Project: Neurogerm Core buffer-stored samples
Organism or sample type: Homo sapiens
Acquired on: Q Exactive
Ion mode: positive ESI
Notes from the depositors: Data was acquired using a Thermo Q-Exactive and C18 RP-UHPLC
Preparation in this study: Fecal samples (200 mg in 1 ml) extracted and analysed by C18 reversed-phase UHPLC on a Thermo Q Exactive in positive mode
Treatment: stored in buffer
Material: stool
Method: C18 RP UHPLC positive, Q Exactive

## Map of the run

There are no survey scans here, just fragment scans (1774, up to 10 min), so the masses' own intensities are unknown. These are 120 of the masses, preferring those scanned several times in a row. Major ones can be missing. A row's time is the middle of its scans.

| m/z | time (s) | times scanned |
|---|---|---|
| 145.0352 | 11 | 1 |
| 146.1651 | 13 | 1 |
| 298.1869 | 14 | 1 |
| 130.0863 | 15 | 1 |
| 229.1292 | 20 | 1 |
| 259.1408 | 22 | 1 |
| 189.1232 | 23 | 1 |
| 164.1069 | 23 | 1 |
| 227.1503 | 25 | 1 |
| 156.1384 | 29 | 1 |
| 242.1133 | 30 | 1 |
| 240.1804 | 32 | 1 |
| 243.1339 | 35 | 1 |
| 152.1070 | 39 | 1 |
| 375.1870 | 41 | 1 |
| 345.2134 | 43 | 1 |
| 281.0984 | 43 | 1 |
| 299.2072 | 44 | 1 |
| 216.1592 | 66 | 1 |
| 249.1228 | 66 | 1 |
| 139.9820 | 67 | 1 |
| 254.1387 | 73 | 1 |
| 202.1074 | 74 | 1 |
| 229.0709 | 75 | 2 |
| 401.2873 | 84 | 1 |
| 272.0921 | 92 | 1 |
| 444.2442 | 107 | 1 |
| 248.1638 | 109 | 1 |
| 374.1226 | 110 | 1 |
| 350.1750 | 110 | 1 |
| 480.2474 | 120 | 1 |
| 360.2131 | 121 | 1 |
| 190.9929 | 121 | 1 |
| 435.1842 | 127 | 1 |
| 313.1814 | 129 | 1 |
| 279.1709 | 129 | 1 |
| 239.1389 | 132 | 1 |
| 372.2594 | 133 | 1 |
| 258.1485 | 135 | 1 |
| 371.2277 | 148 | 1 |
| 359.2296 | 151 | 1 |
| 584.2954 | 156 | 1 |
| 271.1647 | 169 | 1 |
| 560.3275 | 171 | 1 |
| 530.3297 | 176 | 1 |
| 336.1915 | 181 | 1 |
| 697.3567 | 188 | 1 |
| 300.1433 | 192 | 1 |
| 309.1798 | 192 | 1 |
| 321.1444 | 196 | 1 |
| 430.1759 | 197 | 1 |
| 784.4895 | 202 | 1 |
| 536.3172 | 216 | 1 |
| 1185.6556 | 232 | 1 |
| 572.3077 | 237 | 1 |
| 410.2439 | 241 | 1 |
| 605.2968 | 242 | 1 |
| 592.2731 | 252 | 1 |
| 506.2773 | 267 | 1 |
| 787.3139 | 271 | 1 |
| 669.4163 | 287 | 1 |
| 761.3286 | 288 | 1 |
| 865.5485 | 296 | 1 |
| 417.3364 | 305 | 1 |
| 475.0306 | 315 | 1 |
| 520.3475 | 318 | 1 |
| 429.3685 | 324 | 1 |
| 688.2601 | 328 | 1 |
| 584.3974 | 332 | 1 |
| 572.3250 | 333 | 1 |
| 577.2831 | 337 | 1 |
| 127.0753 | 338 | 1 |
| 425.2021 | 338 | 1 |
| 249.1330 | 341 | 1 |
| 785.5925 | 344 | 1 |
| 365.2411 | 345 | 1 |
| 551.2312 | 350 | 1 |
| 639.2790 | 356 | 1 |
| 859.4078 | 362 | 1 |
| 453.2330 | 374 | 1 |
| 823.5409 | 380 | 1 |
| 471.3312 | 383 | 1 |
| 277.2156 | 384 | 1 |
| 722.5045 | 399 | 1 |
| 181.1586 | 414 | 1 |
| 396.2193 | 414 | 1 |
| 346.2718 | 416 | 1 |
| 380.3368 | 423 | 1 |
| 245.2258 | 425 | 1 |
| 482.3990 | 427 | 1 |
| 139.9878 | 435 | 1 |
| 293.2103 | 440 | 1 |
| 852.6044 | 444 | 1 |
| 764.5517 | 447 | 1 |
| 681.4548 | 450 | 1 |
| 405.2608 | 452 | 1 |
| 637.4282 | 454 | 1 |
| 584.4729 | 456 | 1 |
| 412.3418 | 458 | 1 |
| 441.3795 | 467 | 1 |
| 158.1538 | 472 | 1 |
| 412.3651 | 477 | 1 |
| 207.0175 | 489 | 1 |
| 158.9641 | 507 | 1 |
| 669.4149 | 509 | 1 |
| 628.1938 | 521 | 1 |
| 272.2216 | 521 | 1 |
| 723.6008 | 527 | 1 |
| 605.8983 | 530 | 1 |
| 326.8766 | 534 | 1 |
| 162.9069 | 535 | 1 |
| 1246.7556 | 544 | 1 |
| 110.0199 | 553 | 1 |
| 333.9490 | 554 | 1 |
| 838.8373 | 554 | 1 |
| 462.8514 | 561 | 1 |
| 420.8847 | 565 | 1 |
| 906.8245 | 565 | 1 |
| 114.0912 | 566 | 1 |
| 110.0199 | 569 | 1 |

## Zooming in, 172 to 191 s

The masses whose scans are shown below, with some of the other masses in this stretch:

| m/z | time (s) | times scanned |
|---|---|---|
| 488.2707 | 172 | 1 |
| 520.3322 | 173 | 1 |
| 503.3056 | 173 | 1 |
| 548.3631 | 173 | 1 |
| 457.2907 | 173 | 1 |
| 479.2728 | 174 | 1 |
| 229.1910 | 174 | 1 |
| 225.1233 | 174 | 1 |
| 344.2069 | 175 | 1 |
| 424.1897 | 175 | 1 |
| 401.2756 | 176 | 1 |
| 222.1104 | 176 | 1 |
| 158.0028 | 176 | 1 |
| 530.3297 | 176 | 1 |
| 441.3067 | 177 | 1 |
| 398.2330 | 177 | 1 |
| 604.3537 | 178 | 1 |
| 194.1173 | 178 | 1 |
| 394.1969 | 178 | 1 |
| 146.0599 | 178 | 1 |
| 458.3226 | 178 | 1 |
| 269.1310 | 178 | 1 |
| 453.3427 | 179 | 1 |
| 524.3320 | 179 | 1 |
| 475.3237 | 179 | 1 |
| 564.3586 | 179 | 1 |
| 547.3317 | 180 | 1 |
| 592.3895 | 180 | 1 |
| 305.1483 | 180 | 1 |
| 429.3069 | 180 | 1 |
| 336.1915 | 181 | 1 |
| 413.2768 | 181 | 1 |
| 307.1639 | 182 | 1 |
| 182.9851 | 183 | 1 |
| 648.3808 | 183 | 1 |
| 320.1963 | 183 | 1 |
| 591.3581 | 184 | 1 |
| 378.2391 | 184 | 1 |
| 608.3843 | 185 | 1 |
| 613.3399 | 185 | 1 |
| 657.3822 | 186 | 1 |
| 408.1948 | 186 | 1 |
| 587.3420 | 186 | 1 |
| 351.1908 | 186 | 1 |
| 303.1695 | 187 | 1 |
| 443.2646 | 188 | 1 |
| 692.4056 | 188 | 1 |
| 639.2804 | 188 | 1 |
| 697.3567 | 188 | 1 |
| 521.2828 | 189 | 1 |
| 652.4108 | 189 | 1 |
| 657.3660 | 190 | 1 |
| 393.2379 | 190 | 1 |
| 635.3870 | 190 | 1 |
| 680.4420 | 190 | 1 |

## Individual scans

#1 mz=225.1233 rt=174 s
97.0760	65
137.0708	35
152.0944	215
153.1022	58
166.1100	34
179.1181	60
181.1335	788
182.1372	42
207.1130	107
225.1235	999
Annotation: C11H17N2O3+; most likely C11H16N2O3 as [M+H]+. No structure assigned.

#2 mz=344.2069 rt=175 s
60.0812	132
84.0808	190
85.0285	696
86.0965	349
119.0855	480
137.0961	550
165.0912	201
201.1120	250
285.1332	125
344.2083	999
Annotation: acylcarnitine; CAR 10:2;O2; C17H29NO6; [M+H]+.

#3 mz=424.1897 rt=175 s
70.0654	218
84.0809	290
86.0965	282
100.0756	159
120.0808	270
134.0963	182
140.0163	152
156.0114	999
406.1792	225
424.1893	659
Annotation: C20H30N3O5S+; most likely C20H29N3O5S as [M+H]+. No structure assigned.
Ranked candidates for C20H29N3O5S [M+H]+: CC(O)(CO)CN(CC(O)C(N)Cc1ccccc1)S(=O)(=O)c1ccc(N)cc1 (in silico): 16%; none of these: 84%

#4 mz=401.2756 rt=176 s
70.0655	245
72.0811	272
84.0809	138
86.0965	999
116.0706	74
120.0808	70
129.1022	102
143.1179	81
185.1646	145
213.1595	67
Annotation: Assigned ions: 86.0965 C5H12N+, 72.0811 C4H10N+. C19H37N4O5+; most likely C19H36N4O5 as [M+H]+. No structure assigned. Class: Polypeptides.

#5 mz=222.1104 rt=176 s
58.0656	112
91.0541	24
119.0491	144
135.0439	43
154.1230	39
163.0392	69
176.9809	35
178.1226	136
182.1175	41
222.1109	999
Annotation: Fragments with one fitting formula: 154.1230 C9H16NO+, 91.0541 C7H7+, 58.0656 C3H8N+. Formula: undetermined. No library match.

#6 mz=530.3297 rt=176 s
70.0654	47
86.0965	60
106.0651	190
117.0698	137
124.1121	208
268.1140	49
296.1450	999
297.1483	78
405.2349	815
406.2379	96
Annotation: C29H42F2N5O2+; most likely C29H41F2N5O2 as [M+H]+. No structure assigned. Class: Tropane alkaloids.
Ranked candidates for C29H41F2N5O2 [M+H]+: Cc1nnc(C(C)C)n1C1CC2CCC(C1)N2CCC(NC(=O)C1CCC(F)(F)C(O)C1)c1ccccc1: 13%; Cc1nnc(C(C)C)n1C1CC2CCC(C1)N2CCC(NC(=O)C1CCC(F)(F)CC1O)c1ccccc1: 8%; 4-Hydroxyphenyl Maraviroc, Cc1nnc(C(C)C)n1C1CC2CCC(C1)N2CCC(NC(=O)C1CCC(F)(F)CC1)c1ccc(O)cc1: 6%; none of these: 73%

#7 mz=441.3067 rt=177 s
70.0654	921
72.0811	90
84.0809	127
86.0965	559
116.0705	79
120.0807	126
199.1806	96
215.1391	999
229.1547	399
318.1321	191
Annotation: Fragment formulas: 229.1547 C11H21N2O3+, 215.1391 C10H19N2O3+, 120.0807 C8H10N+, 86.0965 C5H12N+, 84.0809 C5H10N+, 70.0654 C4H8N+. C22H41N4O5+; most likely C22H40N4O5 as [M+H]+. No structure assigned.

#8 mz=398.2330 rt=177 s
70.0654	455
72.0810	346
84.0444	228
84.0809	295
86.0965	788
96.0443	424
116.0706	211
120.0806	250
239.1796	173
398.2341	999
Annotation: Candidate ion formulas, none certain: C24H32NO4+ 0.68. Top candidate: [M+H]+ of C24H31NO4. Assuming C24H32NO4+: fragments: 96.0443 C5H6NO+, 86.0965 C5H12N+, 72.0810 C4H10N+, 70.0654 C4H8N+. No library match.

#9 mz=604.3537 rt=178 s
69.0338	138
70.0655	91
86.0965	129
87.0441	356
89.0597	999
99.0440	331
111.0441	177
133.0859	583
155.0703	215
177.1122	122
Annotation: C26H54NO14+; most likely C26H50O14 as [M+NH4]+. No structure assigned.

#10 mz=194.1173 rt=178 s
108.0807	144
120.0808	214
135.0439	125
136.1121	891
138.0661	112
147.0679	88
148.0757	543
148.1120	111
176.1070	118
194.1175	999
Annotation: Precursor loses H2O to 176.1070, CH2O2 to 148.1120, C2H6O to 148.0757, C3H9N to 135.0439. Fragments: 148.0757 C9H10NO+, 136.1121 C9H14N+, 120.0808 C8H10N+. [M+H]+ of C11H15NO2; best candidate, uncertain: N-(2-ethyl-6-methylphenyl)-2-hydroxyacetamide, CCc1cccc(C)c1NC(=O)CO. Class: Benzene and substituted derivatives.
Ranked candidates for C11H15NO2 [M+H]+: N-(2-ethyl-6-methylphenyl)-2-hydroxyacetamide, CCc1cccc(C)c1NC(=O)CO: 61%; none of these: 39%

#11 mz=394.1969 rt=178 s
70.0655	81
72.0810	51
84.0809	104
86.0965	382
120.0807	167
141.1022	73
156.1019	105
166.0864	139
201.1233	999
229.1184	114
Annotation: Tentatively Asp-Ile-Phe, CCC(C)C(NC(=O)C(N)CC(=O)O)C(=O)NC(Cc1ccccc1)C(=O)O or a related isomer (C19H27N3O6, [M+H]+). Class: Polypeptides.

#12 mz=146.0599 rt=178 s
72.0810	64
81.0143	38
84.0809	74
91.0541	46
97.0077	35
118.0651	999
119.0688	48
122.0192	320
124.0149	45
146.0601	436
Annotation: Precursor loses CO to 118.0651. The ion is C9H8NO+. Class: Indoles and derivatives. A better scan would help confirm this.

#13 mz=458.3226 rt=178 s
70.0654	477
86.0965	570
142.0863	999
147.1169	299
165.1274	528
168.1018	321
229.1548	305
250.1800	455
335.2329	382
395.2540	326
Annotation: Best ion formula, uncertain: C23H44N3O6+.

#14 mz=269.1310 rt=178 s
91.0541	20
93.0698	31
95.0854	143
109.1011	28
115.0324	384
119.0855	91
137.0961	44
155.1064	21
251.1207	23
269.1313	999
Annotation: Fragments: 137.0961 C9H13O+, 119.0855 C9H11+, 115.0324 C4H7N2S+, 109.1011 C8H13+, 95.0854 C7H11+, 93.0698 C7H9+. Best ion formula, uncertain: C13H21N2O2S+.

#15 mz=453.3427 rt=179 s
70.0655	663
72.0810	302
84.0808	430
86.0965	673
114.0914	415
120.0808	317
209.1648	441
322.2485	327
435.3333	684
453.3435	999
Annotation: Assigned ions: 435.3333 C24H43N4O3+, 209.1648 C12H21N2O+, 86.0965 C5H12N+, 70.0655 C4H8N+. Best ion formula, uncertain: C24H45N4O4+.

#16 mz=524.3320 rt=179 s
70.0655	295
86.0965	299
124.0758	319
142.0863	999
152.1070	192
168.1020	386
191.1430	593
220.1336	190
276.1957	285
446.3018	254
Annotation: Best ion formula, uncertain: C27H46N3O7+.

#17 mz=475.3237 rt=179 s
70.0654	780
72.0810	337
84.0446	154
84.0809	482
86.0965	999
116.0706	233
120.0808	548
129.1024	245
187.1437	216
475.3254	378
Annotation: Fragments with one fitting formula: 120.0808 C8H10N+, 86.0965 C5H12N+, 84.0809 C5H10N+, 72.0810 C4H10N+, 70.0654 C4H8N+. Candidate ion formulas, none certain: C21H43N6O6+ 0.18; C22H39N10O2+ 0.09. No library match.

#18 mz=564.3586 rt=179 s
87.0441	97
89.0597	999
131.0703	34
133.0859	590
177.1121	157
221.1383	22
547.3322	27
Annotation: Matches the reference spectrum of dodecaethylene glycol. Formula C24H50O13, ion [M+NH4]+, structure OCCOCCOCCOCCOCCOCCOCCOCCOCCOCCOCCOCCO. (Organic oxygen compounds / Organooxygen compounds)

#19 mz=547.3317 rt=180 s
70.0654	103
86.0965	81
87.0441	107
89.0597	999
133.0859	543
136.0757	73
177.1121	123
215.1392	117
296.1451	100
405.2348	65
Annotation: Appears at about the same time as scan 18, and together they fit one molecule, C24H50O13, as [M+NH4]+ there and [M+H]+ here. From this scan alone: Fragments with one fitting formula: 133.0859 C6H13O3+, 89.0597 C4H9O2+, 87.0441 C4H7O2+, 86.0965 C5H12N+, 70.0654 C4H8N+. Formula: undetermined. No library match.

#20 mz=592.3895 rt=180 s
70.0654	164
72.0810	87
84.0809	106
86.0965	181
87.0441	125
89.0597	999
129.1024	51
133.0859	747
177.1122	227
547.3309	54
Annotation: Assigned product ions: 177.1122 C8H17O4+, 133.0859 C6H13O3+, 89.0597 C4H9O2+, 87.0441 C4H7O2+. C26H58NO13+; most likely C26H54O13 as [M+NH4]+. No structure assigned. Class: Organooxygen compounds.
Ranked candidates for C26H54O13 [M+NH4]+: CCOCCOCCOCCOCCOCCOCCOCCOCCOCCOCCOCCOCCO: 16%; OCCOCCOCCOCCOCCOCCCCOCCOCCOCCOCCOCCOCCO: 9%; none of these: 75%

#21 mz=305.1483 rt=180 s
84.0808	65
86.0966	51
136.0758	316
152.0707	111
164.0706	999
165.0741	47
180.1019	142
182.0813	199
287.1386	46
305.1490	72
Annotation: Fragments: 164.0706 C9H10NO2+, 136.0758 C8H10NO+. The ion is C16H21N2O4+. Class: Pyridines and derivatives.

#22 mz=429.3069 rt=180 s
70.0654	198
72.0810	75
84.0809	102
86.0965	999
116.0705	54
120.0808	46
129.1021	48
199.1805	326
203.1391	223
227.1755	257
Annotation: C21H41N4O5+; most likely C21H40N4O5 as [M+H]+. No structure assigned.

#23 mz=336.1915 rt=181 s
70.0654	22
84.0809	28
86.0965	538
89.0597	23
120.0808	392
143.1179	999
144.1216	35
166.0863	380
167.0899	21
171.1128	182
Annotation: Assigned ions: 171.1128 C8H15N2O2+, 166.0863 C9H12NO2+, 143.1179 C7H15N2O+, 120.0808 C8H10N+, 86.0965 C5H12N+. C17H26N3O4+; most likely C17H25N3O4 as [M+H]+. No structure assigned.
Ranked candidates for C17H25N3O4 [M+H]+: Gly-Leu-Phe, CC(C)CC(NC(=O)CN)C(=O)NC(Cc1ccccc1)C(=O)O: 20%; Leu-Gly-Phe, CC(C)CC(N)C(=O)NCC(=O)NC(Cc1ccccc1)C(=O)O: 5%; Val-Ala-Phe, CC(NC(=O)C(N)C(C)C)C(=O)NC(Cc1ccccc1)C(=O)O: 4%; none of these: 71%

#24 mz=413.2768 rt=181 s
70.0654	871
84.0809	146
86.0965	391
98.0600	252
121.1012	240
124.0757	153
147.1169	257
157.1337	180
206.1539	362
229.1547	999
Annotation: C20H37N4O5+; most likely C20H36N4O5 as [M+H]+. No structure assigned. Class: Polypeptides.

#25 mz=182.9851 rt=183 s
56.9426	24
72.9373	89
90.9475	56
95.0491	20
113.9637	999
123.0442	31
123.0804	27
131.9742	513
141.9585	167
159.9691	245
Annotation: Reads as inorganic or metal-containing ion.

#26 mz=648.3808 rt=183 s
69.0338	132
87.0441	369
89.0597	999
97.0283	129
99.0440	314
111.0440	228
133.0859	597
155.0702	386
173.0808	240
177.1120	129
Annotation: Fragments: 155.0702 C8H11O3+, 133.0859 C6H13O3+, 89.0597 C4H9O2+. C28H58NO15+; most likely C28H54O15 as [M+NH4]+. No structure assigned.
Ranked candidates for C28H54O15 [M+NH4]+: OCCOCCOCCOCCOCCOCCOC1COC2C(OCCOCCOCCOCCOCCO)COC12 (in silico): 14%; none of these: 86%

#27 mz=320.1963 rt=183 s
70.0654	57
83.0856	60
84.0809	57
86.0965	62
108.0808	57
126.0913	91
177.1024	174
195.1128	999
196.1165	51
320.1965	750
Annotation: Assigned product ions: 195.1128 C10H15N2O2+, 177.1024 C10H13N2O+, 126.0913 C7H12NO+, 86.0965 C5H12N+. Formula C17H25N3O3 ([M+H]+), rings plus double bonds: 7. No structure assigned.

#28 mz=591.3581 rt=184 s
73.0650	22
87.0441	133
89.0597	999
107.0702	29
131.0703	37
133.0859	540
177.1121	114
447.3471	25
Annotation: HO-PEG13-OH, C26H54O14, [M+H]+, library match (level 2). SMILES OCCOCCOCCOCCOCCOCCOCCOCCOCCOCCOCCOCCOCCO

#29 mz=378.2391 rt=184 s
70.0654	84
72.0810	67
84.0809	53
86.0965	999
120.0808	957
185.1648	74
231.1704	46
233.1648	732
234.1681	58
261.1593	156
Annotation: C20H32N3O4+; most likely C20H31N3O4 as [M+H]+. No structure assigned.
Ranked candidates for C20H31N3O4 [M+H]+: Ile-Phe-Val, CCC(C)C(N)C(=O)NC(Cc1ccccc1)C(=O)NC(C(=O)O)C(C)C: 23%; Leu-Phe-Val, CC(C)CC(N)C(=O)NC(Cc1ccccc1)C(=O)NC(C(=O)O)C(C)C: 5%; Leu-Val-Phe, CC(C)CC(N)C(=O)NC(C(=O)NC(Cc1ccccc1)C(=O)O)C(C)C: 4%; none of these: 68%

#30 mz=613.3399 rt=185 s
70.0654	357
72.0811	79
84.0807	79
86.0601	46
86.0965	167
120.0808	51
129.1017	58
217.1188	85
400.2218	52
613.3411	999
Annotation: Comes out with scan 28, and together they fit one molecule, C26H54O14, as [M+H]+ there and [M+Na]+ here. From this scan alone: Fragments with one fitting formula: 120.0808 C8H10N+, 86.0965 C5H12N+, 84.0807 C5H10N+, 72.0811 C4H10N+, 70.0654 C4H8N+. Formula: undetermined. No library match.

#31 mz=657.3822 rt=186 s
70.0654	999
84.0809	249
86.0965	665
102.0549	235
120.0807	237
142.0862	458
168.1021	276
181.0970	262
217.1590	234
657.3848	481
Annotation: Fragments with one fitting formula: 142.0862 C7H12NO2+, 120.0807 C8H10N+, 86.0965 C5H12N+, 84.0809 C5H10N+, 70.0654 C4H8N+. Formula: undetermined. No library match.

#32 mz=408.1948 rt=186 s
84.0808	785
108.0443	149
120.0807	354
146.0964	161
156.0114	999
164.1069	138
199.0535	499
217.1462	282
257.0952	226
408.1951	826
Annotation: Fragments: 257.0952 C11H17N2O3S+, 156.0114 C6H6NO2S+, 120.0807 C8H10N+, 84.0808 C5H10N+. Tentatively CC(C)(O)CN(CC(O)C(N)Cc1ccccc1)S(=O)(=O)c1ccc(N)cc1 or a related isomer (C20H29N3O4S, [M+H]+).
Ranked candidates for C20H29N3O4S [M+H]+: CC(C)(O)CN(CC(O)C(N)Cc1ccccc1)S(=O)(=O)c1ccc(N)cc1: 23%; CC(CO)CN(CC(O)C(N)Cc1ccccc1)S(=O)(=O)c1ccc(N)cc1 (in silico): 8%; none of these: 69%

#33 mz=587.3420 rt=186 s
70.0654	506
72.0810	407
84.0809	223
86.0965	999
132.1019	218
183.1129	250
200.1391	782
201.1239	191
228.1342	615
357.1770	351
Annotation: Best ion formula, uncertain: C26H47N6O9+.

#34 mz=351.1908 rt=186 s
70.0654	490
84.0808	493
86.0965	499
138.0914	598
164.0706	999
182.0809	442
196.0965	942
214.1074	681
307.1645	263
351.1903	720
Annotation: Best ion formula, uncertain: C18H27N2O5+. A better scan would help confirm this.

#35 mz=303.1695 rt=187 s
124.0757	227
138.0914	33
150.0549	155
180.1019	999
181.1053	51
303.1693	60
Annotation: Best ion formula, uncertain: C17H23N2O3+.

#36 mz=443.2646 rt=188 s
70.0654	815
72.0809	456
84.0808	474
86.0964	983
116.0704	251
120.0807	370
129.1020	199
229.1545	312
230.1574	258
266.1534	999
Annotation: Fragments with one fitting formula: 120.0807 C8H10N+, 86.0964 C5H12N+, 84.0808 C5H10N+, 72.0809 C4H10N+, 70.0654 C4H8N+. Candidate ion formulas, none certain: C24H35N4O4+ 0.21. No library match.

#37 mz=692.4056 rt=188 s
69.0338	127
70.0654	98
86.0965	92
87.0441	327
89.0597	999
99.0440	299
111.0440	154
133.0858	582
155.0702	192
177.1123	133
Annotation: C30H62NO16+; most likely C30H58O16 as [M+NH4]+. No structure assigned.

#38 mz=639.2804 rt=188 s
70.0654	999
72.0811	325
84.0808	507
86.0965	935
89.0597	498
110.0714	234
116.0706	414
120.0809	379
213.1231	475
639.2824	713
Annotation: Fragments with one fitting formula: 116.0706 C5H10NO2+, 89.0597 C4H9O2+, 86.0965 C5H12N+, 84.0808 C5H10N+, 70.0654 C4H8N+. Formula: undetermined. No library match.

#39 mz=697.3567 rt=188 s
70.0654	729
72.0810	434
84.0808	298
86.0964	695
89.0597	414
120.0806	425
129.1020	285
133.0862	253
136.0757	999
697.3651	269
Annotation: Fragments with one fitting formula: 136.0757 C8H10NO+, 120.0806 C8H10N+, 86.0964 C5H12N+, 72.0810 C4H10N+, 70.0654 C4H8N+. Formula: undetermined. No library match.

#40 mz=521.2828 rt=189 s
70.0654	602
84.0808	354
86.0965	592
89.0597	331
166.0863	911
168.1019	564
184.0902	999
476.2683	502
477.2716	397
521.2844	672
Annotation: Fragments with one fitting formula: 89.0597 C4H9O2+, 86.0965 C5H12N+, 84.0808 C5H10N+, 70.0654 C4H8N+. Formula: undetermined. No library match.

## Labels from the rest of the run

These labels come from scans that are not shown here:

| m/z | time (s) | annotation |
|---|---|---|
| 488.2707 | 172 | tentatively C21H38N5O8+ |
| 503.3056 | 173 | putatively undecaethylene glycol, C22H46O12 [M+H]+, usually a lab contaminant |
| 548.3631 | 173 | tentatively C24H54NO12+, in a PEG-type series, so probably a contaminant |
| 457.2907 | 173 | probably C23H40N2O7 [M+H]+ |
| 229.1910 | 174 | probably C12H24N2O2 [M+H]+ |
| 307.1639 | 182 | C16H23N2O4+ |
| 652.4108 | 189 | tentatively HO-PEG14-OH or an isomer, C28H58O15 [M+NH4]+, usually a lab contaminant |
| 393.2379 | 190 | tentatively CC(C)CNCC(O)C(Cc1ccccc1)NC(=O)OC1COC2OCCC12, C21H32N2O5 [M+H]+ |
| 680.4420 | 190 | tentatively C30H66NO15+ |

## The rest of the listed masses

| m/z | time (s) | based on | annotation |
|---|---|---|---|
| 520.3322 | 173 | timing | probably [M+NH4]+ of the molecule that gives 503.3056 (putatively undecaethylene glycol), usually a lab contaminant |
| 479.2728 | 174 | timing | probably [M+Na]+ of the molecule that gives 457.2907 (C23H40N2O7) |
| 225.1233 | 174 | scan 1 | probably C11H16N2O3 [M+H]+ |
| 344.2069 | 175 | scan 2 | CAR 10:2;O2, C17H29NO6 [M+H]+ |
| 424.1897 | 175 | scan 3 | probably C20H29N3O5S [M+H]+ |
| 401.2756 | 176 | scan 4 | probably C19H36N4O5 [M+H]+ |
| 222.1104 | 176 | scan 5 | unlabelled |
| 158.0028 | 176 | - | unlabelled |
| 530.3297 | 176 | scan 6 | probably C29H41F2N5O2 [M+H]+ |
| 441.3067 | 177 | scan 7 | probably C22H40N4O5 [M+H]+ |
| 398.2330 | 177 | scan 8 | unlabelled |
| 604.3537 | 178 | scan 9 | probably C26H50O14 [M+NH4]+ |
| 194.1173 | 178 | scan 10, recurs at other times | tentatively N-(2-ethyl-6-methylphenyl)-2-hydroxyacetamide, C11H15NO2 [M+H]+ (perhaps background, or a peak's tail) |
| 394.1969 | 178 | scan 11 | tentatively Asp-Ile-Phe or an isomer, C19H27N3O6 [M+H]+ |
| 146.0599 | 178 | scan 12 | probably C9H8NO+ |
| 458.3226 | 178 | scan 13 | tentatively C23H44N3O6+ |
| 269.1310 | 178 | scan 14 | tentatively C13H21N2O2S+ |
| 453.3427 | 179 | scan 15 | tentatively C24H45N4O4+ |
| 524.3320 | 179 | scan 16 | tentatively C27H46N3O7+ |
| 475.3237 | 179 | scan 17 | unlabelled |
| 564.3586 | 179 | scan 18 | putatively dodecaethylene glycol, C24H50O13 [M+NH4]+, usually a lab contaminant |
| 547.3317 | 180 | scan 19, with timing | probably [M+H]+ of the molecule that gives 564.3586 (putatively dodecaethylene glycol), usually a lab contaminant |
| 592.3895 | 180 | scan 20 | probably C26H54O13 [M+NH4]+, in a PEG-type series, so probably a contaminant |
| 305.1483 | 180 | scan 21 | C16H21N2O4+ |
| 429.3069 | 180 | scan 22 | probably C21H40N4O5 [M+H]+ |
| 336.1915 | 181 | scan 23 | probably C17H25N3O4 [M+H]+ |
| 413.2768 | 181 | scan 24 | probably C20H36N4O5 [M+H]+ |
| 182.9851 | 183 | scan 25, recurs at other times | probably an inorganic or metal-containing ion (perhaps background, or a peak's tail) |
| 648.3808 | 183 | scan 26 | probably C28H54O15 [M+NH4]+ |
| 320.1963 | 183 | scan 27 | probably C17H25N3O3 [M+H]+ |
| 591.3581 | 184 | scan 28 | putatively HO-PEG13-OH, C26H54O14 [M+H]+, usually a lab contaminant |
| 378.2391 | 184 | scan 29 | probably C20H31N3O4 [M+H]+ |
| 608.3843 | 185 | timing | probably [M+NH4]+ of the molecule that gives 591.3581 (putatively HO-PEG13-OH), usually a lab contaminant |
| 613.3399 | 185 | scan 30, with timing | probably [M+Na]+ of the molecule that gives 591.3581 (putatively HO-PEG13-OH), usually a lab contaminant |
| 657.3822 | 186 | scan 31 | unlabelled |
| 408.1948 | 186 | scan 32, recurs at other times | tentatively CC(C)(O)CN(CC(O)C(N)Cc1ccccc1)S(=O)(=O)c1ccc(N)cc1 or an isomer, C20H29N3O4S [M+H]+ (perhaps background, or a peak's tail) |
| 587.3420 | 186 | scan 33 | tentatively C26H47N6O9+ |
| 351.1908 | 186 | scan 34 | tentatively C18H27N2O5+ |
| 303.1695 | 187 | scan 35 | tentatively C17H23N2O3+ |
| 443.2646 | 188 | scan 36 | unlabelled |
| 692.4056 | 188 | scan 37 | probably C30H58O16 [M+NH4]+ |
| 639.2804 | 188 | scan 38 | unlabelled |
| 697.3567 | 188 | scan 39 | unlabelled |
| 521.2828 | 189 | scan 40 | unlabelled |
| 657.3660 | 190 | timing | probably [M+Na]+ of the molecule that gives 652.4108 (tentatively HO-PEG14-OH or an isomer), usually a lab contaminant |
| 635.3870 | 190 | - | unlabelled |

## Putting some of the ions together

- At 173 s, 2 masses probably come from one molecule, putatively undecaethylene glycol (C22H46O12), usually a lab contaminant: 503.3056 [M+H]+ and 520.3322 [M+NH4]+.
- At 173 s, 2 masses probably come from one molecule, C23H40N2O7: 457.2907 [M+H]+ and 479.2728 [M+Na]+.
- At 179 s, 2 masses probably come from one molecule, putatively dodecaethylene glycol (C24H50O13), usually a lab contaminant: 564.3586 [M+NH4]+ and 547.3317 [M+H]+.
- At 184 s, 3 masses probably come from one molecule, putatively HO-PEG13-OH (C26H54O14), usually a lab contaminant: 591.3581 [M+H]+, 613.3399 [M+Na]+ and 608.3843 [M+NH4]+.
- At 189 s, 2 masses probably come from one molecule, tentatively HO-PEG14-OH or an isomer (C28H58O15), usually a lab contaminant: 652.4108 [M+NH4]+ and 657.3660 [M+Na]+.